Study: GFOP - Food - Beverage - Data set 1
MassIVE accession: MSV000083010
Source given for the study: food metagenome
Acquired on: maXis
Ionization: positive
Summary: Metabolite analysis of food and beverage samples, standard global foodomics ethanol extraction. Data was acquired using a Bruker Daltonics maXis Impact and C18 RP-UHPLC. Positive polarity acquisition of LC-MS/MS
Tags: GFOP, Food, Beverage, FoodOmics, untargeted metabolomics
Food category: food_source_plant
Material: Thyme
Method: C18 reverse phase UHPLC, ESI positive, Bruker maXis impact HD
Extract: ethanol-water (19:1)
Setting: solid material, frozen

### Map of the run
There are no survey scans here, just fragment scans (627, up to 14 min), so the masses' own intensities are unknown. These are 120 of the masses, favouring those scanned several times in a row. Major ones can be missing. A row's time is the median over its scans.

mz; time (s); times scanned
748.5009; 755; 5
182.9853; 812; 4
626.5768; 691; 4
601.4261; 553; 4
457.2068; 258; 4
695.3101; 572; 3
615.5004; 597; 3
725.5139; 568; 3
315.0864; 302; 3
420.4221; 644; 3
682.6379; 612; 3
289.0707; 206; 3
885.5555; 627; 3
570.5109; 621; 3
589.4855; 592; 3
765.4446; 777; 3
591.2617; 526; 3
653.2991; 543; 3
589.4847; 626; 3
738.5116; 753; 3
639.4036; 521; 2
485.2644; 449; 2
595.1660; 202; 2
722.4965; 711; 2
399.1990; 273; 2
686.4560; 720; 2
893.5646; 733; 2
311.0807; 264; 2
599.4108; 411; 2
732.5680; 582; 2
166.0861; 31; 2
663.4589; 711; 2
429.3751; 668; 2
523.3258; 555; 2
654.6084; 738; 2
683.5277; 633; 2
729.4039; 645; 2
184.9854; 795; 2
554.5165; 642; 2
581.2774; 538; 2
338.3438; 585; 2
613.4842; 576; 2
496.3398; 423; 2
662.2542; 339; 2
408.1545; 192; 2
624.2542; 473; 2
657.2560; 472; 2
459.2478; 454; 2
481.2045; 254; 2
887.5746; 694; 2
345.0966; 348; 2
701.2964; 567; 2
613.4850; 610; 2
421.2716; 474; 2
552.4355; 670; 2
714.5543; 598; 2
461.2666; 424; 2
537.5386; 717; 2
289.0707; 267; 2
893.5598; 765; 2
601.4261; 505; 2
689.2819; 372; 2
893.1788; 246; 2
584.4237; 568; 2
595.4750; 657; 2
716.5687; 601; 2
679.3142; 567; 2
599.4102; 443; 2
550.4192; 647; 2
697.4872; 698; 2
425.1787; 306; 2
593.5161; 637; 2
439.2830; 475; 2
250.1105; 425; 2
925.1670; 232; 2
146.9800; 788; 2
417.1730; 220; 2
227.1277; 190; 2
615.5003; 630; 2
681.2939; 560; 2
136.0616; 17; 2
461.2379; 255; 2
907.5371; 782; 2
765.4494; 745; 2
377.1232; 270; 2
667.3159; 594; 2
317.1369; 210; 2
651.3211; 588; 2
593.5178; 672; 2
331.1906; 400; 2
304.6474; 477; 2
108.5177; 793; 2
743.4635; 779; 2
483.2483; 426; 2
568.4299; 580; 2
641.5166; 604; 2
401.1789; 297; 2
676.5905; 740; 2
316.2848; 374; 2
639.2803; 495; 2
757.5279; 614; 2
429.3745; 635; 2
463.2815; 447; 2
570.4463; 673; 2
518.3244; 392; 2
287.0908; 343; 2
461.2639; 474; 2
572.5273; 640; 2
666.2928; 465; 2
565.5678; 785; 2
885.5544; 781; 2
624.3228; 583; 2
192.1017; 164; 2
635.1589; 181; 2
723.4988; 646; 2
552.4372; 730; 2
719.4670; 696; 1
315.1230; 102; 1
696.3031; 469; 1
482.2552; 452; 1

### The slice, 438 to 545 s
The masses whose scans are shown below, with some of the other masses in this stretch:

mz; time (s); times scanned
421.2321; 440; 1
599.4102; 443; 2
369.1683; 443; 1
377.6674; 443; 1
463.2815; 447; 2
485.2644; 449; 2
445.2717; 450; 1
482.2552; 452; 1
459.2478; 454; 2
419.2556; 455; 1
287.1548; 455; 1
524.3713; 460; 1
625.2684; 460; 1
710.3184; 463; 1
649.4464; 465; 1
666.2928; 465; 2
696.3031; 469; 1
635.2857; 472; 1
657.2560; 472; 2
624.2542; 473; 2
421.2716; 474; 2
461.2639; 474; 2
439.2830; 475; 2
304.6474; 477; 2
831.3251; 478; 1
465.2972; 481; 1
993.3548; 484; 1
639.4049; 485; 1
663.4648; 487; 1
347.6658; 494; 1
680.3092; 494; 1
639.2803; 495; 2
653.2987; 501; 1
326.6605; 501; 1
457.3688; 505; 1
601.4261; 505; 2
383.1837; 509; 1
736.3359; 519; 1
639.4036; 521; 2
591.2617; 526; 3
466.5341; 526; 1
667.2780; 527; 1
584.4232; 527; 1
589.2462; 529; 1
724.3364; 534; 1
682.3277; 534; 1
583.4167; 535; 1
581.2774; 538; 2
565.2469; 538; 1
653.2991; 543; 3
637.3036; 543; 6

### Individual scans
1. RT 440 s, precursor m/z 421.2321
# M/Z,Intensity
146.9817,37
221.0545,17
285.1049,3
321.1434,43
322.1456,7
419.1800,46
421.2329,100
Ion C18H39NaO7P+, likely [M+Na]+ of C18H39O7P; structure open. Class: Organic phosphoric acids and derivatives.
Assigned peaks:
  421.2329 C18H39NaO7P+ precursor
  321.1434 C12H27NaO6P+
  221.0545 C6H15NaO5P+
  146.9817 C2H5NaO4P+
Structure candidates for C18H39O7P [M+Na]+, most likely first:
  Tri(butoxyethyl)phosphate, CCCCOCCOP(=O)(OCCOCCCC)OCCOCCCC, p=16%
  not listed, p=84%

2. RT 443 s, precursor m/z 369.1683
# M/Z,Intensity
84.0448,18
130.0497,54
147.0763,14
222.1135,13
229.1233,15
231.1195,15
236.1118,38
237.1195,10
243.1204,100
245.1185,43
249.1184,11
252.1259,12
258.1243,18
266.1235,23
Fragments with one fitting formula: 147.0763 C5H11N2O3+, 130.0497 C5H8NO3+, 84.0448 C4H6NO+. Often a marker: 84.0448 (glutamate or glutamine fragment); isomers are possible.

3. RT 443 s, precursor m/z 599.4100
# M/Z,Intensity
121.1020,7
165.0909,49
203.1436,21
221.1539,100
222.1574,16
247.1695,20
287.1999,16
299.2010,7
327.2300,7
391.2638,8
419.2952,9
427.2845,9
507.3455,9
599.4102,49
Tentative composition C40H55O4+. Class: Prenol lipids.
Assigned peaks:
  599.4102 C40H55O4+ precursor
  507.3455 C33H47O4+
  427.2845 C27H39O4+
  419.2952 C29H39O2+
  391.2638 C27H35O2+
  299.2010 C20H27O2+
  287.1999 C19H27O2+
  247.1695 C16H23O2+
  221.1539 C14H21O2+
  203.1436 C14H19O+
  165.0909 C10H13O2+
  121.1020 C9H13+

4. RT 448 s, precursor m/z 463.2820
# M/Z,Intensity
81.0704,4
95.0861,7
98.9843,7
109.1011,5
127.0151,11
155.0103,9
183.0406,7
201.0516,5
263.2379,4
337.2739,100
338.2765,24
Tentatively CCCCCC=CCC=CCCCCCCCC(=O)OCC(O)COP(=O)(O)OCC or a related isomer (C23H43O7P, [M+H]+). Class: Glycerophospholipids.
Assigned peaks:
  337.2739 C21H37O3+
  263.2379 C18H31O+
  201.0516 C5H14O6P+
  155.0103 C3H8O5P+
  127.0151 C2H8O4P+
  109.1011 C8H13+
  98.9843 H4O4P+
  95.0861 C7H11+
  81.0704 C6H9+
Structure candidates for C23H43O7P [M+H]+, most likely first:
  CCCCCC=CCC=CCCCCCCCC(=O)OCC(O)COP(=O)(O)OCC, p=41%
  CCCCCC=CCC=CCCCCCCCC(=O)OC(CO)COP(=O)(O)OCC (in silico), p=5%
  not listed, p=54%

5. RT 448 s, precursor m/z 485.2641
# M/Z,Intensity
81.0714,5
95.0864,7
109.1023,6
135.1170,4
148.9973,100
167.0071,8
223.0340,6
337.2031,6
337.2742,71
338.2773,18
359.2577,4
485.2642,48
Appears at about the same time as scan 4, and together they fit one molecule, C23H43O7P, as [M+H]+ there and [M+Na]+ here. Tentatively CCCCCC=CCC=CCCCCCCCC(=O)OCC(O)COP(=O)(O)OCC or a related isomer (C23H43O7P, [M+Na]+). Class: Glycerophospholipids.
Assigned peaks:
  485.2642 C23H43NaO7P+ precursor
  359.2577 C21H36NaO3+
  337.2742 C21H37O3+
  223.0340 C5H13NaO6P+
  148.9973 C2H7NaO4P+
  135.1170 C10H15+
  109.1023 C8H13+
  95.0864 C7H11+
Structure candidates for C23H43O7P [M+Na]+, most likely first:
  CCCCCC=CCC=CCCCCCCCC(=O)OCC(O)COP(=O)(O)OCC, p=35%
  CCCCCC=CCC=CCCCCCCCC(=O)OCC(O)COP(=O)(OC)OC (in silico), p=7%
  not listed, p=58%

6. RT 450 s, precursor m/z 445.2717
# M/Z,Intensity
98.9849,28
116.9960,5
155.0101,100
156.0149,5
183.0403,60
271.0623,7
Appears at about the same time as scan 4, and the two masses fit one molecule, C23H43O7P, as [M+H]+ there and [M+H-H2O]+ here. So this ion is probably C23H42O6P+.
Assigned peaks:
  155.0101 C3H8O5P+
  98.9849 H4O4P+

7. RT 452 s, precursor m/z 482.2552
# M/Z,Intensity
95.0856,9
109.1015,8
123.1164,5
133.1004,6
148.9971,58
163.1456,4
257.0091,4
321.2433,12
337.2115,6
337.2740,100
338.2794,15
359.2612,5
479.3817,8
Fragments with one fitting formula: 109.1015 C8H13+, 95.0856 C7H11+.

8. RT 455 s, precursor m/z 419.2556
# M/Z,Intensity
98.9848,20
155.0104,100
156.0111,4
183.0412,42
Tentative composition C21H40O6P+. This scan alone may not settle the call.
Assigned peaks:
  183.0412 C5H12O5P+
  155.0104 C3H8O5P+
  98.9848 H4O4P+
Structure candidates for C21H39O6P [M+H]+, most likely first:
  CPA(18:1(9Z)/0:0), CCCCCCCCC=CCCCCCCCC(=O)OCC1COP(=O)(O)O1, p=18%
  CPA(18:1(11Z)/0:0), CCCCCCC=CCCCCCCCCCC(=O)OCC1COP(=O)(O)O1, p=10%
  not listed, p=72%

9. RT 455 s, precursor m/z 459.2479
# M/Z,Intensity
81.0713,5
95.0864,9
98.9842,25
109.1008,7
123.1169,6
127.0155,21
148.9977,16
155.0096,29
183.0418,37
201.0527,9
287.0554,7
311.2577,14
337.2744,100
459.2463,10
Tentative composition C21H41NaO7P+. Class: Glycerophospholipids. This scan alone may not settle the call.
Assigned peaks:
  459.2463 C21H41NaO7P+ precursor
  311.2577 C19H35O3+
  148.9977 C2H7NaO4P+
  123.1169 C9H15+
  109.1008 C8H13+
  95.0864 C7H11+

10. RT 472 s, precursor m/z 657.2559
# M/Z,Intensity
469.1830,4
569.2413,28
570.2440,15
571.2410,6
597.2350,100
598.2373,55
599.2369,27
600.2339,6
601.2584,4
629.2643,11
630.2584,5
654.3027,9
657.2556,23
Tentative composition C35H37N4O9+. This ion alone may not settle the call.
Assigned peaks:
  657.2556 C35H37N4O9+ precursor
  600.2339 C33H34N3O8+
  597.2350 C33H33N4O7+
  569.2413 C32H33N4O6+

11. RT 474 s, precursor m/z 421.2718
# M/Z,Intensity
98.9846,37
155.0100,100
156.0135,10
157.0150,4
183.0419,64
Composition C21H42O6P+; not identified further. This ion alone may not settle the call.
Assigned peaks:
  183.0419 C5H12O5P+
  155.0100 C3H8O5P+
  98.9846 H4O4P+

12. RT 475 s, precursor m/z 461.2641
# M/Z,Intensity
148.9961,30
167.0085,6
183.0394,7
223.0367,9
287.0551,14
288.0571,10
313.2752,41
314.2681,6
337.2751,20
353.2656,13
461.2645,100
Ion C21H43NaO7P+, likely [M+Na]+ of C21H43O7P; structure open.

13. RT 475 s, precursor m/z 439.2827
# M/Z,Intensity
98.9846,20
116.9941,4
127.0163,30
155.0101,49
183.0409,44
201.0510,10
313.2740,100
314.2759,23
Comes out with scan 12, and the two masses fit one molecule, C21H43O7P, as [M+Na]+ there and [M+H]+ here. Tentatively CCCCCCCCCCCCCCCC(=O)OCC(O)COP(=O)(O)OCC or a related isomer (C21H43O7P, [M+H]+). Class: Glycerophospholipids.
Assigned peaks:
  313.2740 C19H37O3+
  183.0409 C5H12O5P+
  155.0101 C3H8O5P+
  127.0163 C2H8O4P+
  98.9846 H4O4P+

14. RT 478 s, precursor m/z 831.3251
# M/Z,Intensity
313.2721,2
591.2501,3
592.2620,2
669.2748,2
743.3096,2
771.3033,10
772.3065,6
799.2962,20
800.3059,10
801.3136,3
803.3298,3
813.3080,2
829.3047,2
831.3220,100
Neutral losses: CO to 803.3298, CH2O to 801.3136, C2H4O2 to 771.3033, C6H10O5 to 669.2748.

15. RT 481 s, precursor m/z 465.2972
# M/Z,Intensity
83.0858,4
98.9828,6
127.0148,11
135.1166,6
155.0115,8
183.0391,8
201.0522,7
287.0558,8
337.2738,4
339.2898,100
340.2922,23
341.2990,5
Ion C23H46O7P+, likely [M+H]+ of C23H45O7P; structure open. Class: Glycerophospholipids.
Assigned peaks:
  339.2898 C21H39O3+
  337.2738 C21H37O3+
  201.0522 C5H14O6P+
  155.0115 C3H8O5P+
  135.1166 C10H15+
  127.0148 C2H8O4P+
  83.0858 C6H11+
Structure candidates for C23H45O7P [M+H]+, most likely first:
  CCCCCCCCC=CCCCCCCCC(=O)OCC(O)COP(=O)(O)OCC, p=48%
  CCCCCCCCC=CCCCCCCCC(=O)OCC(O)COP(=O)(OC)OC, p=19%
  not listed, p=33%

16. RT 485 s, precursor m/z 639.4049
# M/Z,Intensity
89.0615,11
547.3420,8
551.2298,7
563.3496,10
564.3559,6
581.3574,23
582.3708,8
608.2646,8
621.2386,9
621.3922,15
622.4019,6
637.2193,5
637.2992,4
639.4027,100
Tentative composition C40H56NaO5+. This scan alone may not settle the call.

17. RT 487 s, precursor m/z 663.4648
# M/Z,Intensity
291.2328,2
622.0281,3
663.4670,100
Tentative composition C33H68NaO11+. This ion alone may not settle the call.

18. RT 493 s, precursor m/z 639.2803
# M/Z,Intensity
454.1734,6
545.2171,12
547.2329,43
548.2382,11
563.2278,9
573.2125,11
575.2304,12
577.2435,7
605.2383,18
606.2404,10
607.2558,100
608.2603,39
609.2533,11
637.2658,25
Ion C36H39N4O7+, likely [M+H]+ of C36H38N4O7; structure open. Class: Tetrapyrroles and derivatives. This scan alone may not settle the call.
Assigned peaks:
  607.2558 C35H35N4O6+
  605.2383 C35H33N4O6+
  577.2435 C34H33N4O5+
  575.2304 C34H31N4O5+
  573.2125 C34H29N4O5+
  563.2278 C33H31N4O5+
  547.2329 C33H31N4O4+
  545.2171 C33H29N4O4+
Structure candidates for C36H38N4O7 [M+H]+, most likely first:
  C=CC1=C(C)C(C=C2N=C(C3=c4[nH]c(=Cc5[nH]c(C=O)c(C)c5CC)c(C)c4C(=O)C3C(=O)OC)C(CCC(=O)OC)C2C)=NC1=O, p=12%
  C=Cc1c2[nH]c(c1CO)C=C1NC(=C3c4[nH]c(c(C)c4C(=O)C3C(=O)OC)C=c3[nH]c(c(C=O)c3CC)=C2)C(CCC(=O)OC)C1C, p=4%
  C=Cc1c2[nH]c(c1C)C=C1NC(=C3c4[nH]c(c(CO)c4C(=O)C3C(=O)OC)C=c3[nH]c(c(C=O)c3CC)=C2)C(CCC(=O)OC)C1C, p=3%
  not listed, p=81%

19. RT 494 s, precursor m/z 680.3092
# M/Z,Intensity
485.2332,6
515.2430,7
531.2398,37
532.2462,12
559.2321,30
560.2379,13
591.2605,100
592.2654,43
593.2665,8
Tentative composition C38H42N5O7+. This ion alone may not settle the call.
Assigned peaks:
  591.2605 C35H35N4O5+

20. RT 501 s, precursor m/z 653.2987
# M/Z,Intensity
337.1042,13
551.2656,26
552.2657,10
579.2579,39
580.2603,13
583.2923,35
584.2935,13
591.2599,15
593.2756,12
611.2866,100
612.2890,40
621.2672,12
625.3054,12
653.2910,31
Formula only (level 4): C35H37FN8O4, [M+H]+.
Assigned peaks:
  625.3054 C34H38FN8O3+
  611.2866 C33H36FN8O3+
  593.2756 C33H35N7O4+•
  591.2599 C33H33N7O4+•
  579.2579 C32H33N7O4+•

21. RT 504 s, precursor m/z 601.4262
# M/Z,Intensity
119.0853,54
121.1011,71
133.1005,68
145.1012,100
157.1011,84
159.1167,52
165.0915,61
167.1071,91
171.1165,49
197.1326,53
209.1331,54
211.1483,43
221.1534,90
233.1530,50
Composition C40H57O4+; not identified further. Class: Prenol lipids.
Assigned peaks:
  233.1530 C15H21O2+
  221.1534 C14H21O2+
  211.1483 C16H19+
  209.1331 C16H17+
  197.1326 C15H17+
  171.1165 C13H15+
  167.1071 C10H15O2+
  165.0915 C10H13O2+
  159.1167 C12H15+
  157.1011 C12H13+
  145.1012 C11H13+
  133.1005 C10H13+
  121.1011 C9H13+
  119.0853 C9H11+

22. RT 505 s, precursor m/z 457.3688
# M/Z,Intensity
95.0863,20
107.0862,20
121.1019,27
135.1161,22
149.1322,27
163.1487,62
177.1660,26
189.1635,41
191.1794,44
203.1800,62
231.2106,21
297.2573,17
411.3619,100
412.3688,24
Ion C30H49O3+, likely [M+H]+ of C30H48O3; structure open. Class: Prenol lipids.
Assigned peaks:
  412.3688 C29H48O+•
  411.3619 C29H47O+
  297.2573 C22H33+
  231.2106 C17H27+
  203.1800 C15H23+
  191.1794 C14H23+
  189.1635 C14H21+
  163.1487 C12H19+
  149.1322 C11H17+
  135.1161 C10H15+
  121.1019 C9H13+
  107.0862 C8H11+
  95.0863 C7H11+

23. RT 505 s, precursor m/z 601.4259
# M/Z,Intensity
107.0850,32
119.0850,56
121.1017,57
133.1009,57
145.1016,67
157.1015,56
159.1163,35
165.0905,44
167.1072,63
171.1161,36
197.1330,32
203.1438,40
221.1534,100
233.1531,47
Composition C40H57O4+; not identified further. Class: Prenol lipids.
Assigned peaks:
  233.1531 C15H21O2+
  221.1534 C14H21O2+
  203.1438 C14H19O+
  197.1330 C15H17+
  171.1161 C13H15+
  167.1072 C10H15O2+
  165.0905 C10H13O2+
  159.1163 C12H15+
  157.1015 C12H13+
  145.1016 C11H13+
  133.1009 C10H13+
  121.1017 C9H13+
  119.0850 C9H11+
  107.0850 C8H11+

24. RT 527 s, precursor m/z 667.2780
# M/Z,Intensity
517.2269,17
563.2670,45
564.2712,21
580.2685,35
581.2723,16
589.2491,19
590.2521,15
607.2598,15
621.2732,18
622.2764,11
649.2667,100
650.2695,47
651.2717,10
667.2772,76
Ion C37H39N4O8+, likely [M+H]+ of C37H38N4O8; structure open. Class: Tetrapyrroles and derivatives.
Assigned peaks:
  667.2772 C37H39N4O8+ precursor
  649.2667 C37H37N4O7+
  622.2764 C36H38N4O6+•
  621.2732 C36H37N4O6+
  517.2269 C34H31NO4+•
Structure candidates for C37H38N4O8 [M+H]+, most likely first:
  C=CC1=C(C)C2=NC1=CC1=NC(=C(CC)C1=CO)C=C1N=C3C(=C1C)C(=O)OC(O)(C(=O)OC)C3=C1NC(=C2)C(C)C1CCC(=O)OCC, p=13%
  not listed, p=87%

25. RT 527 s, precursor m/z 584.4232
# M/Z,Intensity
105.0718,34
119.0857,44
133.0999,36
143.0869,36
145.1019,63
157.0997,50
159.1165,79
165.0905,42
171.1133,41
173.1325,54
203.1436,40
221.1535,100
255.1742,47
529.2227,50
Fragments with one fitting formula: 173.1325 C13H17+, 171.1133 C8H15N2O2+, 159.1165 C12H15+, 145.1019 C11H13+, 119.0857 C9H11+.

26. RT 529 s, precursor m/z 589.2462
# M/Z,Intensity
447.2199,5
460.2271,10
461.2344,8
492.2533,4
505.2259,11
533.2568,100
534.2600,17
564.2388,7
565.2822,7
Tentative formulas, best first: C31H41O9S+, score 0.42.

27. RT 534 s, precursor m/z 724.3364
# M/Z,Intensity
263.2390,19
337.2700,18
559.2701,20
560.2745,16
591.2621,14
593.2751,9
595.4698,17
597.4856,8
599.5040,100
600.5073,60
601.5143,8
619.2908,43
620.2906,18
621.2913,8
Unassigned.

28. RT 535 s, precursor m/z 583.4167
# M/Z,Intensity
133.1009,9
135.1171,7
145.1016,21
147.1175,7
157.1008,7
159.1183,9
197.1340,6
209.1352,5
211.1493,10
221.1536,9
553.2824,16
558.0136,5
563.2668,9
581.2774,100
Tentative composition C40H55O3+. This spectrum alone may not be enough to confirm it. Much of the strong signal is not assigned to this ion.

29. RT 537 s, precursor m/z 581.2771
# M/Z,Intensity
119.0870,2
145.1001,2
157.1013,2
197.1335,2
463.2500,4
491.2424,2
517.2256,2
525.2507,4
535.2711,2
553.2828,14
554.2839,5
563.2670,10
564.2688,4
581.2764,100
Ion C34H37N4O5+, likely [M+H]+ of C34H36N4O5; structure open. Class: Tetrapyrroles and derivatives.
Assigned peaks:
  581.2764 C34H37N4O5+ precursor
  563.2670 C34H35N4O4+
  553.2828 C33H37N4O4+
  535.2711 C33H35N4O3+
  525.2507 C31H33N4O4+
  197.1335 C15H17+
  157.1013 C12H13+
Structure candidates for C34H36N4O5 [M+H]+, most likely first:
  C=CC1=C(C)c2cc3nc(c4c5[nH]c(cc6[nH]c(cc1n2)C(C)C6CC)c(C)c5C(=O)OC4=O)C(CCC(=O)OC)C3C, p=4%
  CCC1=C(C=O)c2cc3[nH]c(c(C)c4nc(c5c6[nH]c(cc1n2)c(C)c6C(O)=C5)C(CCC(=O)O)C4C)c(C)c3C(C)O, p=4%
  C=Cc1c2[nH]c(c1C)C=C1NC(=C3CC(=O)OC(=O)c4c3[nH]c(c4C)C=c3[nH]c(c(C)c3CC)=C2)C(CCC(=O)O)C1C, p=4%
  not listed, p=88%

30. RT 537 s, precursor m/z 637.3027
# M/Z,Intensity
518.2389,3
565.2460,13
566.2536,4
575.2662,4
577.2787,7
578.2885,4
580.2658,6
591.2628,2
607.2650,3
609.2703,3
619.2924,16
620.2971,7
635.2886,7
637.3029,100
Composition C37H41N4O6+; not identified further. Class: Tetrapyrroles and derivatives.
Assigned peaks:
  637.3029 C37H41N4O6+ precursor
  619.2924 C37H39N4O5+
  609.2703 C35H37N4O6+
  591.2628 C35H35N4O5+
  580.2658 C34H36N4O5+•
  577.2787 C35H37N4O4+
  575.2662 C35H35N4O4+
  566.2536 C35H36NO6+
  565.2460 C33H33N4O5+

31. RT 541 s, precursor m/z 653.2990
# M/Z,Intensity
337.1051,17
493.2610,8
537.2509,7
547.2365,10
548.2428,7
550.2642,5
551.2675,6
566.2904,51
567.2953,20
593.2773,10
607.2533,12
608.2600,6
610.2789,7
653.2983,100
Tentative composition C37H41N4O7+. Class: Tetrapyrroles and derivatives.
Assigned peaks:
  653.2983 C37H41N4O7+ precursor
  607.2533 C35H35N4O6+
  593.2773 C35H37N4O5+
  566.2904 C36H40NO5+
  548.2428 C35H34NO5+
  537.2509 C32H33N4O4+
  337.1051 C18H15N3O4+•

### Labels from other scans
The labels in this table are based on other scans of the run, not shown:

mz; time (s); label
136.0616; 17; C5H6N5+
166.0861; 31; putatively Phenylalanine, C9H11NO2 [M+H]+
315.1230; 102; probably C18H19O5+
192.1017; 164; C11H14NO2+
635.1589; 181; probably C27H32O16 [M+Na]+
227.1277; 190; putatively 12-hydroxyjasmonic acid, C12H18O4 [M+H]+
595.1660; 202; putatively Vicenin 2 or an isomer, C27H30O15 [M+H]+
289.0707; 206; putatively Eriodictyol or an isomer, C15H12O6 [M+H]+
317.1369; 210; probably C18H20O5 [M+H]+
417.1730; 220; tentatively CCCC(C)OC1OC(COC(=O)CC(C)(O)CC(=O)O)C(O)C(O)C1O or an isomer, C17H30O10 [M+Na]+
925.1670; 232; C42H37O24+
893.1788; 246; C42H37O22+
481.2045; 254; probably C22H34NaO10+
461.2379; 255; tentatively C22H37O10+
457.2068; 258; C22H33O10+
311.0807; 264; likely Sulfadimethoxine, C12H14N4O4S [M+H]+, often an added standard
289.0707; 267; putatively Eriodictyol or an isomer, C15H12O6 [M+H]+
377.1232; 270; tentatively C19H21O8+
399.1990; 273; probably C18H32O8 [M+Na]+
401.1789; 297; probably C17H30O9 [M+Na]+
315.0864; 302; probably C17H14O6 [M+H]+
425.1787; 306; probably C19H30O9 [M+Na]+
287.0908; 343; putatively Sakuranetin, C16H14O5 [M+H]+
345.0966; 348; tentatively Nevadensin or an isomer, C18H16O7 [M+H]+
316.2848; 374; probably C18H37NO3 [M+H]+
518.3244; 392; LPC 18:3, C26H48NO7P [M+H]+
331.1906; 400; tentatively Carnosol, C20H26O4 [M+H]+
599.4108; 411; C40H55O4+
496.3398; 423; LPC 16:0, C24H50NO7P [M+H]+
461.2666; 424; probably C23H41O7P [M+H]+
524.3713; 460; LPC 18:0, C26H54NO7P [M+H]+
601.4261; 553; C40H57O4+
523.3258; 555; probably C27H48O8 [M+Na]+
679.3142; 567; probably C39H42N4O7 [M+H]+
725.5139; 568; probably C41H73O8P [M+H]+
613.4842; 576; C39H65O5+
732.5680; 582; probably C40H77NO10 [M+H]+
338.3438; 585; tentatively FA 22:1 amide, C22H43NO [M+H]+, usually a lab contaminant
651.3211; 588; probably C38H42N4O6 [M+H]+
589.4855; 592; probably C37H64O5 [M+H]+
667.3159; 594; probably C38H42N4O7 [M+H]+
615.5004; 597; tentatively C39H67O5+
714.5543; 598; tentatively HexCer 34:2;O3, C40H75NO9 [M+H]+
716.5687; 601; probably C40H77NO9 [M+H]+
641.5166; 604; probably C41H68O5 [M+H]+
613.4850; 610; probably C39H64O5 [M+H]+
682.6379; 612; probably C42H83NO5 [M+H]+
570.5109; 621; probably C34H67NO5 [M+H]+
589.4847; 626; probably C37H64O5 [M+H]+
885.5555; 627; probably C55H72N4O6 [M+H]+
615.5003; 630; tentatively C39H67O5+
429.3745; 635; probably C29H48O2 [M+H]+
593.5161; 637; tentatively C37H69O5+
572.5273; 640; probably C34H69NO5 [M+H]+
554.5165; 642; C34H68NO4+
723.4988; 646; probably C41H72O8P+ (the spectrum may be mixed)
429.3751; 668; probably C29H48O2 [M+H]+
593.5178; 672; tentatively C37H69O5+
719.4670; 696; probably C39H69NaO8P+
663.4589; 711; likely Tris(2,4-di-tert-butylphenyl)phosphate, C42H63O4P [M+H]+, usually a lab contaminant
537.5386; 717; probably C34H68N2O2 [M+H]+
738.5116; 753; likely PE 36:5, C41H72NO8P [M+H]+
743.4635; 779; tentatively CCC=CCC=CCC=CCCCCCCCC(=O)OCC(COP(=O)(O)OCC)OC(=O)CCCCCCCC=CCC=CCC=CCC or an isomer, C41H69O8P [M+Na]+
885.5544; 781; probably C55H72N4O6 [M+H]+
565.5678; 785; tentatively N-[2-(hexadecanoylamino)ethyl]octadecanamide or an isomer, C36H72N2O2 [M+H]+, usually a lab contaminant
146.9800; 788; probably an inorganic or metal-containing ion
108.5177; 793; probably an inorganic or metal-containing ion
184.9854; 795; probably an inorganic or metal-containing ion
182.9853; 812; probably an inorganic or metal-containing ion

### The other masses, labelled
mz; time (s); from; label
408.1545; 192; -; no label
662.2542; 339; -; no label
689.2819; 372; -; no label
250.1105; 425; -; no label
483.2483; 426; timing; probably [M+Na]+ of the molecule that gives 461.2666 (C23H41O7P)
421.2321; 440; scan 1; probably C18H39O7P [M+Na]+
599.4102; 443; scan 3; tentatively C40H55O4+
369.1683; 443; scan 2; no label
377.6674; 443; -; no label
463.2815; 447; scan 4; tentatively CCCCCC=CCC=CCCCCCCCC(=O)OCC(O)COP(=O)(O)OCC or an isomer, C23H43O7P [M+H]+
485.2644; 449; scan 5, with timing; probably [M+Na]+ of the molecule that gives 463.2815 (tentatively CCCCCC=CCC=CCCCCCCCC(=O)OCC(O)COP(=O)(O)OCC or an isomer)
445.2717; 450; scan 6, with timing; probably [M+H-H2O]+ of the molecule that gives 463.2815 (tentatively CCCCCC=CCC=CCCCCCCCC(=O)OCC(O)COP(=O)(O)OCC or an isomer)
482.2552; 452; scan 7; no label
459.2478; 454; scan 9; tentatively C21H41NaO7P+
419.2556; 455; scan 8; tentatively C21H40O6P+
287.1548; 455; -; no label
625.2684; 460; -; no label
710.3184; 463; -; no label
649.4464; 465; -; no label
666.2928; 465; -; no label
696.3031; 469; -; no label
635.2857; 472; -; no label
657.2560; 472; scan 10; tentatively C35H37N4O9+
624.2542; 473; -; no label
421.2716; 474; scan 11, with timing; probably [M+H-H2O]+ of the molecule that gives 439.2830 (tentatively CCCCCCCCCCCCCCCC(=O)OCC(O)COP(=O)(O)OCC or an isomer)
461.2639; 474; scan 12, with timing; probably [M+Na]+ of the molecule that gives 439.2830 (tentatively CCCCCCCCCCCCCCCC(=O)OCC(O)COP(=O)(O)OCC or an isomer)
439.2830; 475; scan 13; tentatively CCCCCCCCCCCCCCCC(=O)OCC(O)COP(=O)(O)OCC or an isomer, C21H43O7P [M+H]+
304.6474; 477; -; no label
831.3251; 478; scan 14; no label
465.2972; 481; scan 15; probably C23H45O7P [M+H]+
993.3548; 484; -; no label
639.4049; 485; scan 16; tentatively C40H56NaO5+
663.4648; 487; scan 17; tentatively C33H68NaO11+
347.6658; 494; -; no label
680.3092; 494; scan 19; tentatively C38H42N5O7+
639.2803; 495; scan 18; probably C36H38N4O7 [M+H]+
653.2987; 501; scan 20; probably C35H37FN8O4 [M+H]+
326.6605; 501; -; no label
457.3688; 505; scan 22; probably C30H48O3 [M+H]+
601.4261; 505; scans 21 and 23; C40H57O4+
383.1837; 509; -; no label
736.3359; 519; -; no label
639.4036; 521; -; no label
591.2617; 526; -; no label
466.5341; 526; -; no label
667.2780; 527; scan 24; probably C37H38N4O8 [M+H]+
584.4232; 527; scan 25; no label
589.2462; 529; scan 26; no label
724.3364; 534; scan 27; no label
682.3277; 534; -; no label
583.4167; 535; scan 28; tentatively C40H55O3+ (the spectrum may be mixed)
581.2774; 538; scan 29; probably C34H36N4O5 [M+H]+
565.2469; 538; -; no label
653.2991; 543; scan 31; tentatively C37H41N4O7+
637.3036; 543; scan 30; C37H41N4O6+
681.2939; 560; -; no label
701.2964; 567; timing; probably [M+Na]+ of the molecule that gives 679.3142 (C39H42N4O7)
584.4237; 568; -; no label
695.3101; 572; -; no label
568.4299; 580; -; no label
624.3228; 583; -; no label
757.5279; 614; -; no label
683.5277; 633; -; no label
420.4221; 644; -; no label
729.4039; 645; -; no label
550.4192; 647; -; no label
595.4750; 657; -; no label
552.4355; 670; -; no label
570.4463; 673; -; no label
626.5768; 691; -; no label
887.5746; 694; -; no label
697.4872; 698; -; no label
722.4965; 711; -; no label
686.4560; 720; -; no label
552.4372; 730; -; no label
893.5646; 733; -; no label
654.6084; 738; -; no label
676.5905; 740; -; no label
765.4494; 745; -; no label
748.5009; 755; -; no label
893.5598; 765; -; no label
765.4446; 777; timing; probably [M+2Na-H]+ of the molecule that gives 743.4635 (C41H69O8P)
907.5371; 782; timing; probably [M+Na]+ of the molecule that gives 885.5544 (C55H72N4O6)

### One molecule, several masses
- At 424 s, 2 masses probably come from one molecule, C23H41O7P: 461.2666 [M+H]+ and 483.2483 [M+Na]+.
- At 447 s, 3 masses probably come from one molecule, tentatively CCCCCC=CCC=CCCCCCCCC(=O)OCC(O)COP(=O)(O)OCC or an isomer (C23H43O7P): 463.2815 [M+H]+, 485.2644 [M+Na]+ and 445.2717 [M+H-H2O]+.
- At 475 s, 3 masses probably come from one molecule, tentatively CCCCCCCCCCCCCCCC(=O)OCC(O)COP(=O)(O)OCC or an isomer (C21H43O7P): 439.2830 [M+H]+, 461.2639 [M+Na]+ and 421.2716 [M+H-H2O]+.
- At 567 s, 2 masses probably come from one molecule, C39H42N4O7: 679.3142 [M+H]+ and 701.2964 [M+Na]+.
- At 779 s, 2 masses probably come from one molecule, tentatively CCC=CCC=CCC=CCCCCCCCC(=O)OCC(COP(=O)(O)OCC)OC(=O)CCCCCCCC=CCC=CCC=CCC or an isomer (C41H69O8P): 743.4635 [M+Na]+ and 765.4446 [M+2Na-H]+.
- At 781 s, 2 masses probably come from one molecule, C55H72N4O6: 885.5544 [M+H]+ and 907.5371 [M+Na]+.